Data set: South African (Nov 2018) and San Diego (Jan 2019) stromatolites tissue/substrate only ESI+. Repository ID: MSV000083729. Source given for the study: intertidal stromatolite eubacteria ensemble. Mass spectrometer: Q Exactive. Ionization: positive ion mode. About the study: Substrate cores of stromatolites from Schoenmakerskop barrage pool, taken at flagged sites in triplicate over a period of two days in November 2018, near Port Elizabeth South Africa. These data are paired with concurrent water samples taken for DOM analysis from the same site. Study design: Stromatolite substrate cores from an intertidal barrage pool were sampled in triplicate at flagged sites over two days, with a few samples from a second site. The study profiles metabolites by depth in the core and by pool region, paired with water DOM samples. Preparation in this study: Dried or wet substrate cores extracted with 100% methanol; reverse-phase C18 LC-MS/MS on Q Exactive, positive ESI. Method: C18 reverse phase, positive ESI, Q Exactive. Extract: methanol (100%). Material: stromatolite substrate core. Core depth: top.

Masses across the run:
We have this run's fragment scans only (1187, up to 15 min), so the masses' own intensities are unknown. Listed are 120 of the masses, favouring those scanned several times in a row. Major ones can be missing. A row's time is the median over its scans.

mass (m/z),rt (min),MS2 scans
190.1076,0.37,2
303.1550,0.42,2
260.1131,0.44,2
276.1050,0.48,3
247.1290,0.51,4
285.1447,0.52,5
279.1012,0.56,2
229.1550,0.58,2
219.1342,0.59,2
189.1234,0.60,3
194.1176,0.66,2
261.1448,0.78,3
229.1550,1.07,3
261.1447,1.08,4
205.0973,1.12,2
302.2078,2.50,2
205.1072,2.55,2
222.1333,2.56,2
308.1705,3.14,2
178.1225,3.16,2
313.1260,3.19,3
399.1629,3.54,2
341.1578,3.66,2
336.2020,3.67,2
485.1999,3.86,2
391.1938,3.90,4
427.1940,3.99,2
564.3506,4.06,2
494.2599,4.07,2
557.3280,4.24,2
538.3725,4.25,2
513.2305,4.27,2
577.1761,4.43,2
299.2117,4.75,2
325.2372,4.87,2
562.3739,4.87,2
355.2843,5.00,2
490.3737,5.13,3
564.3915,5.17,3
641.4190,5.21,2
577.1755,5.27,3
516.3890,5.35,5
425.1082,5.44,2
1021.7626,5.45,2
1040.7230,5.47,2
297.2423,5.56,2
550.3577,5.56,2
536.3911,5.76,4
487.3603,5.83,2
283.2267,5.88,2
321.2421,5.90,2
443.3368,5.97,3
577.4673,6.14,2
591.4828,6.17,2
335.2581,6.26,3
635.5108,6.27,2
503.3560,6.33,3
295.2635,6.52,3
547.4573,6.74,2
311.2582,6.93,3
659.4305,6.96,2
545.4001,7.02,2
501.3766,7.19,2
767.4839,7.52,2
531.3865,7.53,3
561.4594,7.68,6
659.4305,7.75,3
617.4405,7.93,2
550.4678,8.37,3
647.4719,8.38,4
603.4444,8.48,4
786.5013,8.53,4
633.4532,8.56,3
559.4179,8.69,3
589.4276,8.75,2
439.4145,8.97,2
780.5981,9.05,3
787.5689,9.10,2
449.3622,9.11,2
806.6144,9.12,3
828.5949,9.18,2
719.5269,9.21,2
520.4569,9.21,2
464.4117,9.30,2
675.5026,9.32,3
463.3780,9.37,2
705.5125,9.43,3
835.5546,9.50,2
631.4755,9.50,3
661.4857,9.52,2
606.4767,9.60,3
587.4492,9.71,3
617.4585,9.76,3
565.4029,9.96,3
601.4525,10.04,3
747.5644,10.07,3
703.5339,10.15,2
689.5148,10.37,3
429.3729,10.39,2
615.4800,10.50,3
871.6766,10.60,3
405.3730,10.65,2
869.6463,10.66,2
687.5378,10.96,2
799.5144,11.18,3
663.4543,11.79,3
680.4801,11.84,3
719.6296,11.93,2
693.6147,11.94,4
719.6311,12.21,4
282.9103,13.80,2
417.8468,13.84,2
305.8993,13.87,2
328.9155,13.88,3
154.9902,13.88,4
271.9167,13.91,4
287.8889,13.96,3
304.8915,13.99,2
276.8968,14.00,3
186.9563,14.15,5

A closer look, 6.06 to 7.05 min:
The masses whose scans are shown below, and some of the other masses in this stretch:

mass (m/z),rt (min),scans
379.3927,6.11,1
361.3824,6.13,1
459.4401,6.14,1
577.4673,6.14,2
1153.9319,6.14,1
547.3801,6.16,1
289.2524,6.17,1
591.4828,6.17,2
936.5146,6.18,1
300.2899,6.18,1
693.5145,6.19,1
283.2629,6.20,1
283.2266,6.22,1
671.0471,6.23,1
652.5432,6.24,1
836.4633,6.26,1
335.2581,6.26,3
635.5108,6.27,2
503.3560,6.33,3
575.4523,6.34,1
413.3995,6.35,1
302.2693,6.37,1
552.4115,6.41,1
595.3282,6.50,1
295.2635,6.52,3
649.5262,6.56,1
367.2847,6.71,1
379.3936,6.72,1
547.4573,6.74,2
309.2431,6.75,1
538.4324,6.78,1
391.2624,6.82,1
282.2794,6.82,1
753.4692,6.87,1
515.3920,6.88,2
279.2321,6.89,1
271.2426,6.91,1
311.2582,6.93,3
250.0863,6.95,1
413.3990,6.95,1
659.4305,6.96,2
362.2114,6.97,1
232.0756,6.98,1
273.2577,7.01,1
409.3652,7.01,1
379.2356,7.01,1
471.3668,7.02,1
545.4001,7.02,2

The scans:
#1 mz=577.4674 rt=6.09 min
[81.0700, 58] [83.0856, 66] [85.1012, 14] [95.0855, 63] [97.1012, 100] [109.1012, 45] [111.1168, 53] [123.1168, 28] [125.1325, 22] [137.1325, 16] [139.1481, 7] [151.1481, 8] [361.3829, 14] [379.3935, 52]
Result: Likely CC(O)CCCCCCCCCCCCCCCCCCCCCC(O)CCOC1OC(CO)C(O)C(O)C1O or a close isomer (C32H64O8, [M+H]+). Class: Fatty Acyls.
Peaks: 379.3935 C26H51O+; 151.1481 C11H19+; 139.1481 C10H19+; 137.1325 C10H17+; 125.1325 C9H17+; 123.1168 C9H15+; 111.1168 C8H15+; 109.1012 C8H13+; 97.1012 C7H13+; 95.0855 C7H11+; 85.1012 C6H13+; 83.0856 C6H11+; 81.0700 C6H9+

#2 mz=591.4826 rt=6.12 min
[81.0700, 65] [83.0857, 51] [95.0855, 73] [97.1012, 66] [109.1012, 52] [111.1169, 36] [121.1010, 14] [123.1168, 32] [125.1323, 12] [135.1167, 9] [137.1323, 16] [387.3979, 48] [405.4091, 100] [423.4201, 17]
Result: C33H67O8+; most likely C33H66O8 as [M+H]+. No structure assigned. Class: Fatty Acyls.
Peaks: 423.4201 C28H55O2+; 137.1323 C10H17+; 135.1167 C10H15+; 125.1323 C9H17+; 123.1168 C9H15+; 121.1010 C9H13+; 111.1169 C8H15+; 109.1012 C8H13+; 97.1012 C7H13+; 95.0855 C7H11+; 83.0857 C6H11+; 81.0700 C6H9+
Candidates for C33H66O8 [M+H]+, with the chance of each: CC(O)CC(O)CCCCCCCCCCCCCCCCCCCCCC(O)CCOC1OCC(O)C(O)C1O (in silico) (0.13); not listed (0.87)

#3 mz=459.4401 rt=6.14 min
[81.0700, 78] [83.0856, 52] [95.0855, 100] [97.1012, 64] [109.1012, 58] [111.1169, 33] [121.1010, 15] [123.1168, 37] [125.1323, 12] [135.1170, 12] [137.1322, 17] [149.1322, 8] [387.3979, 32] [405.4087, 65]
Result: [M+H]+ of C28H58O4; a weak lead is octacosane-1,3,25,27-tetrol, CC(O)CC(O)CCCCCCCCCCCCCCCCCCCCCC(O)CCO or something close to it. Class: Fatty Acyls.
Peaks: 405.4087 C28H53O+ loss of 3 H2O; 387.3979 C28H51+; 149.1322 C11H17+; 137.1322 C10H17+; 135.1170 C10H15+; 125.1323 C9H17+; 123.1168 C9H15+; 121.1010 C9H13+; 111.1169 C8H15+; 109.1012 C8H13+; 97.1012 C7H13+; 95.0855 C7H11+; 83.0856 C6H11+; 81.0700 C6H9+
Candidates for C28H58O4 [M+H]+, with the chance of each: octacosane-1,3,25,27-tetrol, CC(O)CC(O)CCCCCCCCCCCCCCCCCCCCCC(O)CCO (0.26); OCCCC(O)CCCCCCCCCCCCCCCCCCCCCC(O)CCO (in silico) (0.03); not listed (0.71)

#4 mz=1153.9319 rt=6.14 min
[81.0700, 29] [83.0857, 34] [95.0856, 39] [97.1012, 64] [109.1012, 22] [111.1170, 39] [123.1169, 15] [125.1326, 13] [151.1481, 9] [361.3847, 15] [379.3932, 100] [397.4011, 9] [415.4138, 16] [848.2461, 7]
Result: Comes out with scan 1, and together they fit one molecule, C32H64O8, as [M+H]+ there and [2M+H]+ here. That would make the ion C64H129O16+.
Peaks: 415.4138 C26H55O3+; 379.3932 C26H51O+; 151.1481 C11H19+; 125.1326 C9H17+; 123.1169 C9H15+; 111.1170 C8H15+; 109.1012 C8H13+; 97.1012 C7H13+; 95.0856 C7H11+; 83.0857 C6H11+; 81.0700 C6H9+

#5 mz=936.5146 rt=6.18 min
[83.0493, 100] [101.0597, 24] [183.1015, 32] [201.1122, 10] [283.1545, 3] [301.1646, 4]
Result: By mass alone: 101.0597 C5H9O2+, 83.0493 C5H7O+. No confident formula. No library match.

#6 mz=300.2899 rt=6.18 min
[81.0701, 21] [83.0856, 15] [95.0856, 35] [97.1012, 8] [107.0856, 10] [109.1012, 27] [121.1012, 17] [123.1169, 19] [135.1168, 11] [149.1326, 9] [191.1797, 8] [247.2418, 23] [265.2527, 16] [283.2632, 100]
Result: C18H38NO2+; most likely C18H34O2 as [M+NH4]+. No structure assigned.
Peaks: 283.2632 C18H35O2+ loss of NH3; 265.2527 C18H33O+ loss of H2O + NH3; 247.2418 C18H31+ loss of 2 H2O + NH3; 149.1326 C11H17+; 135.1168 C10H15+; 123.1169 C9H15+; 121.1012 C9H13+; 109.1012 C8H13+; 107.0856 C8H11+; 97.1012 C7H13+; 95.0856 C7H11+; 83.0856 C6H11+; 81.0701 C6H9+

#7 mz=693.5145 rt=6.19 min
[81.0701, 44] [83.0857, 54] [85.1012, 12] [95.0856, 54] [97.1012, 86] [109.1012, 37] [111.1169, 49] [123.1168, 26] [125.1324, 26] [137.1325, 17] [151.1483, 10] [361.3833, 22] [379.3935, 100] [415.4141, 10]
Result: Ion formula probably C37H73O11+.
Peaks: 415.4141 C26H55O3+; 379.3935 C26H51O+; 361.3833 C26H49+; 151.1483 C11H19+; 137.1325 C10H17+; 125.1324 C9H17+; 123.1168 C9H15+; 111.1169 C8H15+; 109.1012 C8H13+; 97.1012 C7H13+; 95.0856 C7H11+; 85.1012 C6H13+; 83.0857 C6H11+; 81.0701 C6H9+

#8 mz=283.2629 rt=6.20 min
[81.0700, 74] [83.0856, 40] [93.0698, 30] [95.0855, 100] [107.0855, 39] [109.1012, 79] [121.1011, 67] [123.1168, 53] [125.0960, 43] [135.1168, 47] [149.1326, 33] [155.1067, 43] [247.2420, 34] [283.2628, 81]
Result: Comes out with scan 6, and the two masses fit one molecule, C18H34O2, as [M+NH4]+ there and [M+H]+ here. C18H34O2, [M+H]+: FA 18:1 or an isomer (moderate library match). (fatty acid).
Peaks: 283.2628 C18H35O2+ (precursor); 247.2420 C18H31+ loss of 2 H2O; 149.1326 C11H17+; 135.1168 C10H15+; 125.0960 C8H13O+; 123.1168 C9H15+; 121.1011 C9H13+; 109.1012 C8H13+; 107.0855 C8H11+; 95.0855 C7H11+; 93.0698 C7H9+; 83.0856 C6H11+; 81.0700 C6H9+

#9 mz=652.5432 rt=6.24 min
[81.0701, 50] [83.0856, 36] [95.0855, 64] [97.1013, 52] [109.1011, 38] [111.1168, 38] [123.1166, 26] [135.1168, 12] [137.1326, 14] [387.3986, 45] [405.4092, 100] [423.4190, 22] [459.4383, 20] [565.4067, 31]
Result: Ion formula probably C44H71NNaO+.
Peaks: 405.4092 C28H53O+; 387.3986 C28H51+; 137.1326 C10H17+; 135.1168 C10H15+; 123.1166 C9H15+; 111.1168 C8H15+; 109.1011 C8H13+; 97.1013 C7H13+; 95.0855 C7H11+; 83.0856 C6H11+; 81.0701 C6H9+

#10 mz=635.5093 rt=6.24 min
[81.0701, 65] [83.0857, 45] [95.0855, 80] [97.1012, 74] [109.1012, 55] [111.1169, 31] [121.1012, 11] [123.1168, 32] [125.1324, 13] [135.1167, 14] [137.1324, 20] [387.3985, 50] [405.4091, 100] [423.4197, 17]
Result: Ion formula probably C35H71O9+.
Peaks: 423.4197 C28H55O2+; 137.1324 C10H17+; 135.1167 C10H15+; 125.1324 C9H17+; 123.1168 C9H15+; 121.1012 C9H13+; 111.1169 C8H15+; 109.1012 C8H13+; 97.1012 C7H13+; 95.0855 C7H11+; 83.0857 C6H11+; 81.0701 C6H9+

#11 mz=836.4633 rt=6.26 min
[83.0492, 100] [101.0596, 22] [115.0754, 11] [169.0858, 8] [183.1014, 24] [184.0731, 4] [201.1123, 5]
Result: By mass alone: 115.0754 C6H11O2+, 101.0596 C5H9O2+, 83.0492 C5H7O+. No confident formula. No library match.

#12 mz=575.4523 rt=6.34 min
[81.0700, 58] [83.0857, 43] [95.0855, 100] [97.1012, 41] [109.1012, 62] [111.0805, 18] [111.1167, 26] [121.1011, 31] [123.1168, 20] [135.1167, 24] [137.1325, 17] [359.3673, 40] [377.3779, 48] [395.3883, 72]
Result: Losses from the precursor: C6H12O6 to 395.3883. Ranked ion formulas (unconfirmed): C32H63O8+ 0.80. If right, neutral C32H62O8, [M+H]+. If C32H63O8+: fragments: 395.3883 C26H51O2+, 377.3779 C26H49O+, 137.1325 C10H17+, 135.1167 C10H15+, 123.1168 C9H15+, 121.1011 C9H13+, 111.1167 C8H15+, 111.0805 C7H11O+, 109.1012 C8H13+, 97.1012 C7H13+, 95.0855 C7H11+, 83.0857 C6H11+, 81.0700 C6H9+. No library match.

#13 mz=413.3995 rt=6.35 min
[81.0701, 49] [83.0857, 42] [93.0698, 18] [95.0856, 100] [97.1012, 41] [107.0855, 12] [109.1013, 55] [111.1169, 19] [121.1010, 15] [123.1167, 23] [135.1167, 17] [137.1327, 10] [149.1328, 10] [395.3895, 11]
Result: C26H53O3+; most likely C26H52O3 as [M+H]+. No structure assigned.
Peaks: 395.3895 C26H51O2+ loss of H2O; 149.1328 C11H17+; 137.1327 C10H17+; 135.1167 C10H15+; 123.1167 C9H15+; 121.1010 C9H13+; 111.1169 C8H15+; 109.1013 C8H13+; 107.0855 C8H11+; 97.1012 C7H13+; 95.0856 C7H11+; 93.0698 C7H9+; 83.0857 C6H11+; 81.0701 C6H9+

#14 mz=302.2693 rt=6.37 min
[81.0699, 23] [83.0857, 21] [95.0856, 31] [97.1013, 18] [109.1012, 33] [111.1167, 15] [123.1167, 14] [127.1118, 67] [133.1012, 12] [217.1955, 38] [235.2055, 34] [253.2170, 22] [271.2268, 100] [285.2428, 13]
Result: Composition C17H36NO3+; not identified further.
Peaks: 285.2428 C17H33O3+ loss of NH3; 271.2268 C16H31O3+ loss of CH5N; 253.2170 C16H29O2+; 235.2055 C16H27O+; 217.1955 C16H25+; 133.1012 C10H13+; 127.1118 C8H15O+; 123.1167 C9H15+; 111.1167 C8H15+; 109.1012 C8H13+; 97.1013 C7H13+; 95.0856 C7H11+; 83.0857 C6H11+; 81.0699 C6H9+

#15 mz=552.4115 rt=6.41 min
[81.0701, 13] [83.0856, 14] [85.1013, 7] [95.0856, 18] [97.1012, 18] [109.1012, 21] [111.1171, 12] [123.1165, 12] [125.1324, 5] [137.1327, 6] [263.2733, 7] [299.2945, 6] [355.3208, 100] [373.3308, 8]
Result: Ranked ion formulas (unconfirmed): C28H58NO9+ 0.51. If right, neutral C28H54O9, [M+NH4]+. If C28H58NO9+: assigned product ions: 373.3308 C22H45O4+, 355.3208 C22H43O3+, 299.2945 C19H39O2+, 263.2733 C19H35+, 137.1327 C10H17+, 125.1324 C9H17+, 123.1165 C9H15+, 111.1171 C8H15+, 109.1012 C8H13+, 97.1012 C7H13+, 95.0856 C7H11+, 85.1013 C6H13+, 83.0856 C6H11+, 81.0701 C6H9+. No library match.

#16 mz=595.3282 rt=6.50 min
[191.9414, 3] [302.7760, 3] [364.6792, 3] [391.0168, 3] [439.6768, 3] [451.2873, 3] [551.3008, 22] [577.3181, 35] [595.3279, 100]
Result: C36H43N4O4+; most likely C36H42N4O4 as [M+H]+. No structure assigned. Class: Tetrapyrroles and derivatives.
Peaks: 595.3279 C36H43N4O4+ (precursor); 577.3181 C36H41N4O3+ loss of H2O; 551.3008 C34H39N4O3+ loss of C2H4O
Candidates for C36H42N4O4 [M+H]+, with the chance of each: CCCC1=C(C)c2cc3[nH]c(c(C)c4nc(c5c6[nH]c(cc1n2)c(CC)c6C(O)=C5)C(CCC(=O)O)C4C)c(C)c3C(C)O (0.07); CCC1=C(C)c2cc3[nH]c(c(C)c4nc(c5c6[nH]c(cc1n2)c(CC)c6C(=O)C5)C(CCC(=O)OC)C4C)c(C)c3C(C)O (0.03); not listed (0.90)

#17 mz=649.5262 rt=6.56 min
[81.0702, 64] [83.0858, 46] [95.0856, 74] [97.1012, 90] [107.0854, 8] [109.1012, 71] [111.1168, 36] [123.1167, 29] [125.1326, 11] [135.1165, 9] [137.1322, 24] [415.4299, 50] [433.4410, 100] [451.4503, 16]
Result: Composition C36H73O9+; not identified further. Class: Fatty Acyls.
Peaks: 451.4503 C30H59O2+; 137.1322 C10H17+; 135.1165 C10H15+; 125.1326 C9H17+; 123.1167 C9H15+; 111.1168 C8H15+; 109.1012 C8H13+; 107.0854 C8H11+; 97.1012 C7H13+; 95.0856 C7H11+; 83.0858 C6H11+; 81.0702 C6H9+

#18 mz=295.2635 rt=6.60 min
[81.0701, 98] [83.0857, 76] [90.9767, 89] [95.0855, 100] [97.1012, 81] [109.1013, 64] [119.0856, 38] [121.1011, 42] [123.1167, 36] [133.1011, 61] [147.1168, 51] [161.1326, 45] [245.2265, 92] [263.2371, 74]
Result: Composition C19H35O2+; not identified further. Class: Fatty Acyls.
Peaks: 263.2371 C18H31O+ loss of CH4O; 245.2265 C18H29+; 161.1326 C12H17+; 147.1168 C11H15+; 133.1011 C10H13+; 123.1167 C9H15+; 121.1011 C9H13+; 119.0856 C9H11+; 109.1013 C8H13+; 97.1012 C7H13+; 95.0855 C7H11+; 83.0857 C6H11+; 81.0701 C6H9+

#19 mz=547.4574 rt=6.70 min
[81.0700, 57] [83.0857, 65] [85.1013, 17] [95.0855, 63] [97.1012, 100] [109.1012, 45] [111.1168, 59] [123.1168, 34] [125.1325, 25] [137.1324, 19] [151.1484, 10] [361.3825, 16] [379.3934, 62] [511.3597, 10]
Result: Ion formula probably C31H63O7+.
Peaks: 379.3934 C26H51O+; 151.1484 C11H19+; 137.1324 C10H17+; 125.1325 C9H17+; 123.1168 C9H15+; 111.1168 C8H15+; 109.1012 C8H13+; 97.1012 C7H13+; 95.0855 C7H11+; 85.1013 C6H13+; 83.0857 C6H11+; 81.0700 C6H9+

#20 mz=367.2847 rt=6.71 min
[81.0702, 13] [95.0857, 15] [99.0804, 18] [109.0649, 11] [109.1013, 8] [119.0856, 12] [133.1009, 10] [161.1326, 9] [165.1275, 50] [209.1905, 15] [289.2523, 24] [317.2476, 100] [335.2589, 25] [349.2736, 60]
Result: Composition C22H39O4+; not identified further.
Peaks: 349.2736 C22H37O3+ loss of H2O; 335.2589 C21H35O3+ loss of CH4O; 317.2476 C21H33O2+; 289.2523 C20H33O+ loss of C2H6O3; 209.1905 C14H25O+; 165.1275 C11H17O+; 161.1326 C12H17+; 133.1009 C10H13+; 119.0856 C9H11+; 109.1013 C8H13+; 109.0649 C7H9O+; 99.0804 C6H11O+; 95.0857 C7H11+; 81.0702 C6H9+

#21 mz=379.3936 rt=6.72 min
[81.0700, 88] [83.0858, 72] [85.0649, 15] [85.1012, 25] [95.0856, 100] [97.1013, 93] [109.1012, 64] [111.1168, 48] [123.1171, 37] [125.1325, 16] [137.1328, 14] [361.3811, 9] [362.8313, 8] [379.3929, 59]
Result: Composition C26H51O+; not identified further.
Peaks: 379.3929 C26H51O+ (precursor); 137.1328 C10H17+; 125.1325 C9H17+; 123.1171 C9H15+; 111.1168 C8H15+; 109.1012 C8H13+; 97.1013 C7H13+; 95.0856 C7H11+; 85.1012 C6H13+; 85.0649 C5H9O+; 83.0858 C6H11+; 81.0700 C6H9+

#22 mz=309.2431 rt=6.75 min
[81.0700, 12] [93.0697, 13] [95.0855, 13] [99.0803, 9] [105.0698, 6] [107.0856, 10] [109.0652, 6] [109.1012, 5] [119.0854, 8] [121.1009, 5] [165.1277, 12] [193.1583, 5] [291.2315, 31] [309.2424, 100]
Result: Composition C19H33O3+; not identified further.
Peaks: 309.2424 C19H33O3+ (precursor); 291.2315 C19H31O2+ loss of H2O; 193.1583 C13H21O+; 165.1277 C11H17O+; 121.1009 C9H13+; 119.0854 C9H11+; 109.1012 C8H13+; 109.0652 C7H9O+; 107.0856 C8H11+; 105.0698 C8H9+; 99.0803 C6H11O+; 95.0855 C7H11+; 93.0697 C7H9+; 81.0700 C6H9+

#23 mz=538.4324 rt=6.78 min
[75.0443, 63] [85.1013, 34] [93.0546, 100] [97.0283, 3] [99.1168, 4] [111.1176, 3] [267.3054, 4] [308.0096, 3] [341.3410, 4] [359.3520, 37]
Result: Tentatively the lipid MGMG O-19:0 (C28H56O8, [M+NH4]+).
Peaks: 359.3520 C22H47O3+; 341.3410 C22H45O2+; 267.3054 C19H39+; 99.1168 C7H15+; 93.0546 C3H9O3+; 85.1013 C6H13+; 75.0443 C3H7O2+

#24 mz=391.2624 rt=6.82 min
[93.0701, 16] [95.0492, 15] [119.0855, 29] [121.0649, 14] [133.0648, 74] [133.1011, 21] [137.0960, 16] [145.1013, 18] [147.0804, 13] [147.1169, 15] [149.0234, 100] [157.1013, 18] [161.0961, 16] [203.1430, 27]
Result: Ion formula probably C27H35O2+.
Peaks: 203.1430 C14H19O+; 161.0961 C11H13O+; 157.1013 C12H13+; 147.1169 C11H15+; 147.0804 C10H11O+; 145.1013 C11H13+; 137.0960 C9H13O+; 133.1011 C10H13+; 133.0648 C9H9O+; 121.0649 C8H9O+; 119.0855 C9H11+; 95.0492 C6H7O+; 93.0701 C7H9+
Candidates for C27H34O2 [M+H]+, with the chance of each: CC(C=CC=O)=CC=CC=C(C)C=CC=C(C)C=CC1=C(C)C(=O)CCC1(C)C (in silico) (0.21); not listed (0.79)

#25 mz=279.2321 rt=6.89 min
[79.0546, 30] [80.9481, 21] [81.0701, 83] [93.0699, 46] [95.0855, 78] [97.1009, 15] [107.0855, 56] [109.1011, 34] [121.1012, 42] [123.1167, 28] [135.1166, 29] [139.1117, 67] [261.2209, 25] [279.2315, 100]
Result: Composition C18H31O2+; not identified further. Class: Fatty Acyls.
Peaks: 279.2315 C18H31O2+ (precursor); 261.2209 C18H29O+ loss of H2O; 139.1117 C9H15O+; 135.1166 C10H15+; 123.1167 C9H15+; 121.1012 C9H13+; 109.1011 C8H13+; 107.0855 C8H11+; 97.1009 C7H13+; 95.0855 C7H11+; 93.0699 C7H9+; 81.0701 C6H9+; 79.0546 C6H7+

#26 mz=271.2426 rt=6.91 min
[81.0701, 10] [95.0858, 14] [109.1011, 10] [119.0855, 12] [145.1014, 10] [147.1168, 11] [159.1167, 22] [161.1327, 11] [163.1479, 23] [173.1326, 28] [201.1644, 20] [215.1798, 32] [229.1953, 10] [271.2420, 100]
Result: Composition C20H31+; not identified further.
Peaks: 271.2420 C20H31+ (precursor); 229.1953 C17H25+ loss of C3H6; 215.1798 C16H23+ loss of C4H8; 201.1644 C15H21+ loss of C5H10; 173.1326 C13H17+ loss of C7H14; 163.1479 C12H19+; 161.1327 C12H17+; 159.1167 C12H15+; 147.1168 C11H15+; 145.1014 C11H13+; 119.0855 C9H11+; 109.1011 C8H13+; 95.0858 C7H11+; 81.0701 C6H9+

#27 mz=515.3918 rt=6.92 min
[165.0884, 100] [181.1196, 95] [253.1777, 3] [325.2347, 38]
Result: Ranked ion formulas (unconfirmed): C27H56NaO7+ 0.61. If right, neutral C27H56O7, [M+Na]+. If C27H56NaO7+: fragment formulas: 325.2347 C17H34NaO4+, 181.1196 C9H18NaO2+. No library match.

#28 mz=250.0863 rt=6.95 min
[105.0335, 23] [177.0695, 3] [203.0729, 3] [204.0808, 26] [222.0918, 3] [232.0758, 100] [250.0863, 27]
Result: Composition C16H12NO2+; not identified further.
Peaks: 250.0863 C16H12NO2+ (precursor); 232.0758 C16H10NO+ loss of H2O; 204.0808 C15H10N+ loss of CH2O2; 105.0335 C7H5O+

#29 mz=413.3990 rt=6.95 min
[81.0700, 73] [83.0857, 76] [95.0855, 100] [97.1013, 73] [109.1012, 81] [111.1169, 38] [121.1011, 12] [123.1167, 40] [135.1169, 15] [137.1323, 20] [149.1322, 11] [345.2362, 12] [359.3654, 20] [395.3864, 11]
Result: C26H53O3+; most likely C26H52O3 as [M+H]+. No structure assigned.
Peaks: 149.1322 C11H17+; 137.1323 C10H17+; 135.1169 C10H15+; 123.1167 C9H15+; 121.1011 C9H13+; 111.1169 C8H15+; 109.1012 C8H13+; 97.1013 C7H13+; 95.0855 C7H11+; 83.0857 C6H11+; 81.0700 C6H9+

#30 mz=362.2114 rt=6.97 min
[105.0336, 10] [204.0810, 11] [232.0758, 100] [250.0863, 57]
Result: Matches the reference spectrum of Octocrylene. Formula C24H27NO2, ion [M+H]+, structure CCCCC(CC)COC(=O)C(C#N)=C(c1ccccc1)c1ccccc1. Class: Benzenoids / Benzene and substituted derivatives.
Peaks: 250.0863 C16H12NO2+; 232.0758 C16H10NO+; 204.0810 C15H10N+; 105.0336 C7H5O+

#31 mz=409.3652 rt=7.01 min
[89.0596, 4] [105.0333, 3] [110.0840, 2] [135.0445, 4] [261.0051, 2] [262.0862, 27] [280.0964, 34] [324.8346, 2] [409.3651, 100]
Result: Composition C24H50NaO3+; not identified further. Another ion of the same compound would help confirm this.

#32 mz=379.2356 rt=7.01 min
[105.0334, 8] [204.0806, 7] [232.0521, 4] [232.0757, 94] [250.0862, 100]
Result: C24H27NO2, seen as [M+NH4]+; assigned to Octocrylene, CCCCC(CC)COC(=O)C(C#N)=C(c1ccccc1)c1ccccc1. Class: Benzene and substituted derivatives.
Peaks: 250.0862 C16H12NO2+; 204.0806 C15H10N+; 105.0334 C7H5O+
Candidates for C24H27NO2 [M+NH4]+, with the chance of each: Octocrylene, CCCCC(CC)COC(=O)C(C#N)=C(c1ccccc1)c1ccccc1 (0.96); not listed (0.04)

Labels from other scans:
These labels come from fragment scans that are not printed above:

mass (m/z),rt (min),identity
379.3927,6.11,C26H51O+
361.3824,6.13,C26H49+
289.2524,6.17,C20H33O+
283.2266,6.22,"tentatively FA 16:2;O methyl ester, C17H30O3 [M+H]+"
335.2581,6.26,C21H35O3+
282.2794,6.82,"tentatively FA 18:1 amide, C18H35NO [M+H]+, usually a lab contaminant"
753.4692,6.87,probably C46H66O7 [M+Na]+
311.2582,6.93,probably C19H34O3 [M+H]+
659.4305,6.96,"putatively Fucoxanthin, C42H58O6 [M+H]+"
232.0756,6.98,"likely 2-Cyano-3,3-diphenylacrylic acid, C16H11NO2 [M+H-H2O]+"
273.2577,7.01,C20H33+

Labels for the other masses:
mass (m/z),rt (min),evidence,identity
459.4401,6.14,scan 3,"tentatively octacosane-1,3,25,27-tetrol or an isomer, C28H58O4 [M+H]+"
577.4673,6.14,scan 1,"likely CC(O)CCCCCCCCCCCCCCCCCCCCCC(O)CCOC1OC(CO)C(O)C(O)C1O or an isomer, C32H64O8 [M+H]+"
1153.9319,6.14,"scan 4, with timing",probably [2M+H]+ of the molecule that gives 577.4673 (C32H64O8)
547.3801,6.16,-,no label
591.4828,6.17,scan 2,probably C33H66O8 [M+H]+
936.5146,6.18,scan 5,no label
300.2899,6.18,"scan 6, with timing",probably [M+NH4]+ of the molecule that gives 283.2629 (tentatively FA 18:1 or an isomer)
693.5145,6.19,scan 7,tentatively C37H73O11+
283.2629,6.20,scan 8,"tentatively FA 18:1 or an isomer, C18H34O2 [M+H]+"
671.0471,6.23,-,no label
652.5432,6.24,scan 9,tentatively C44H71NNaO+
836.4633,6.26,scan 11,no label
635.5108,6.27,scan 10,tentatively C35H71O9+
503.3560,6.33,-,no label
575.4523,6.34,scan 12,no label
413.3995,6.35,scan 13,probably C26H52O3 [M+H]+
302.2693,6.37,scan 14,C17H36NO3+
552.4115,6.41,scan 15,no label
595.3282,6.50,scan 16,probably C36H42N4O4 [M+H]+
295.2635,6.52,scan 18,C19H35O2+
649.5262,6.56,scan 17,C36H73O9+
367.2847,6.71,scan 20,C22H39O4+
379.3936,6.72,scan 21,C26H51O+
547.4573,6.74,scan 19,tentatively C31H63O7+
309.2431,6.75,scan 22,C19H33O3+
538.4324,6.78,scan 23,"tentatively MGMG O-19:0, C28H56O8 [M+NH4]+"
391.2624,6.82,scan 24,tentatively C27H35O2+
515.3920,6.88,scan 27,no label
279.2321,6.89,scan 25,C18H31O2+
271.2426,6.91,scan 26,C20H31+
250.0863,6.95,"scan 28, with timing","probably [M+H]+ of the molecule that gives 232.0756 (likely 2-Cyano-3,3-diphenylacrylic acid)"
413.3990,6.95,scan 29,probably C26H52O3 [M+H]+
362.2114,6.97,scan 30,"putatively Octocrylene, C24H27NO2 [M+H]+, usually a lab contaminant"
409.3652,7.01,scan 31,probably C24H50NaO3+
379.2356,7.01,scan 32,"Octocrylene, C24H27NO2 [M+NH4]+, usually a lab contaminant"
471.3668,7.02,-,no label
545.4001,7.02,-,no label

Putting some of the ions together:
- At 6.14 min, 2 masses probably come from one molecule, likely CC(O)CCCCCCCCCCCCCCCCCCCCCC(O)CCOC1OC(CO)C(O)C(O)C1O or an isomer (C32H64O8): 577.4673 [M+H]+ and 1153.9319 [2M+H]+.
- At 6.20 min, 2 masses probably come from one molecule, tentatively FA 18:1 or an isomer (C18H34O2): 283.2629 [M+H]+ and 300.2899 [M+NH4]+.
- At 6.98 min, 2 masses probably come from one molecule, likely 2-Cyano-3,3-diphenylacrylic acid (C16H11NO2): 232.0756 [M+H-H2O]+ and 250.0863 [M+H]+.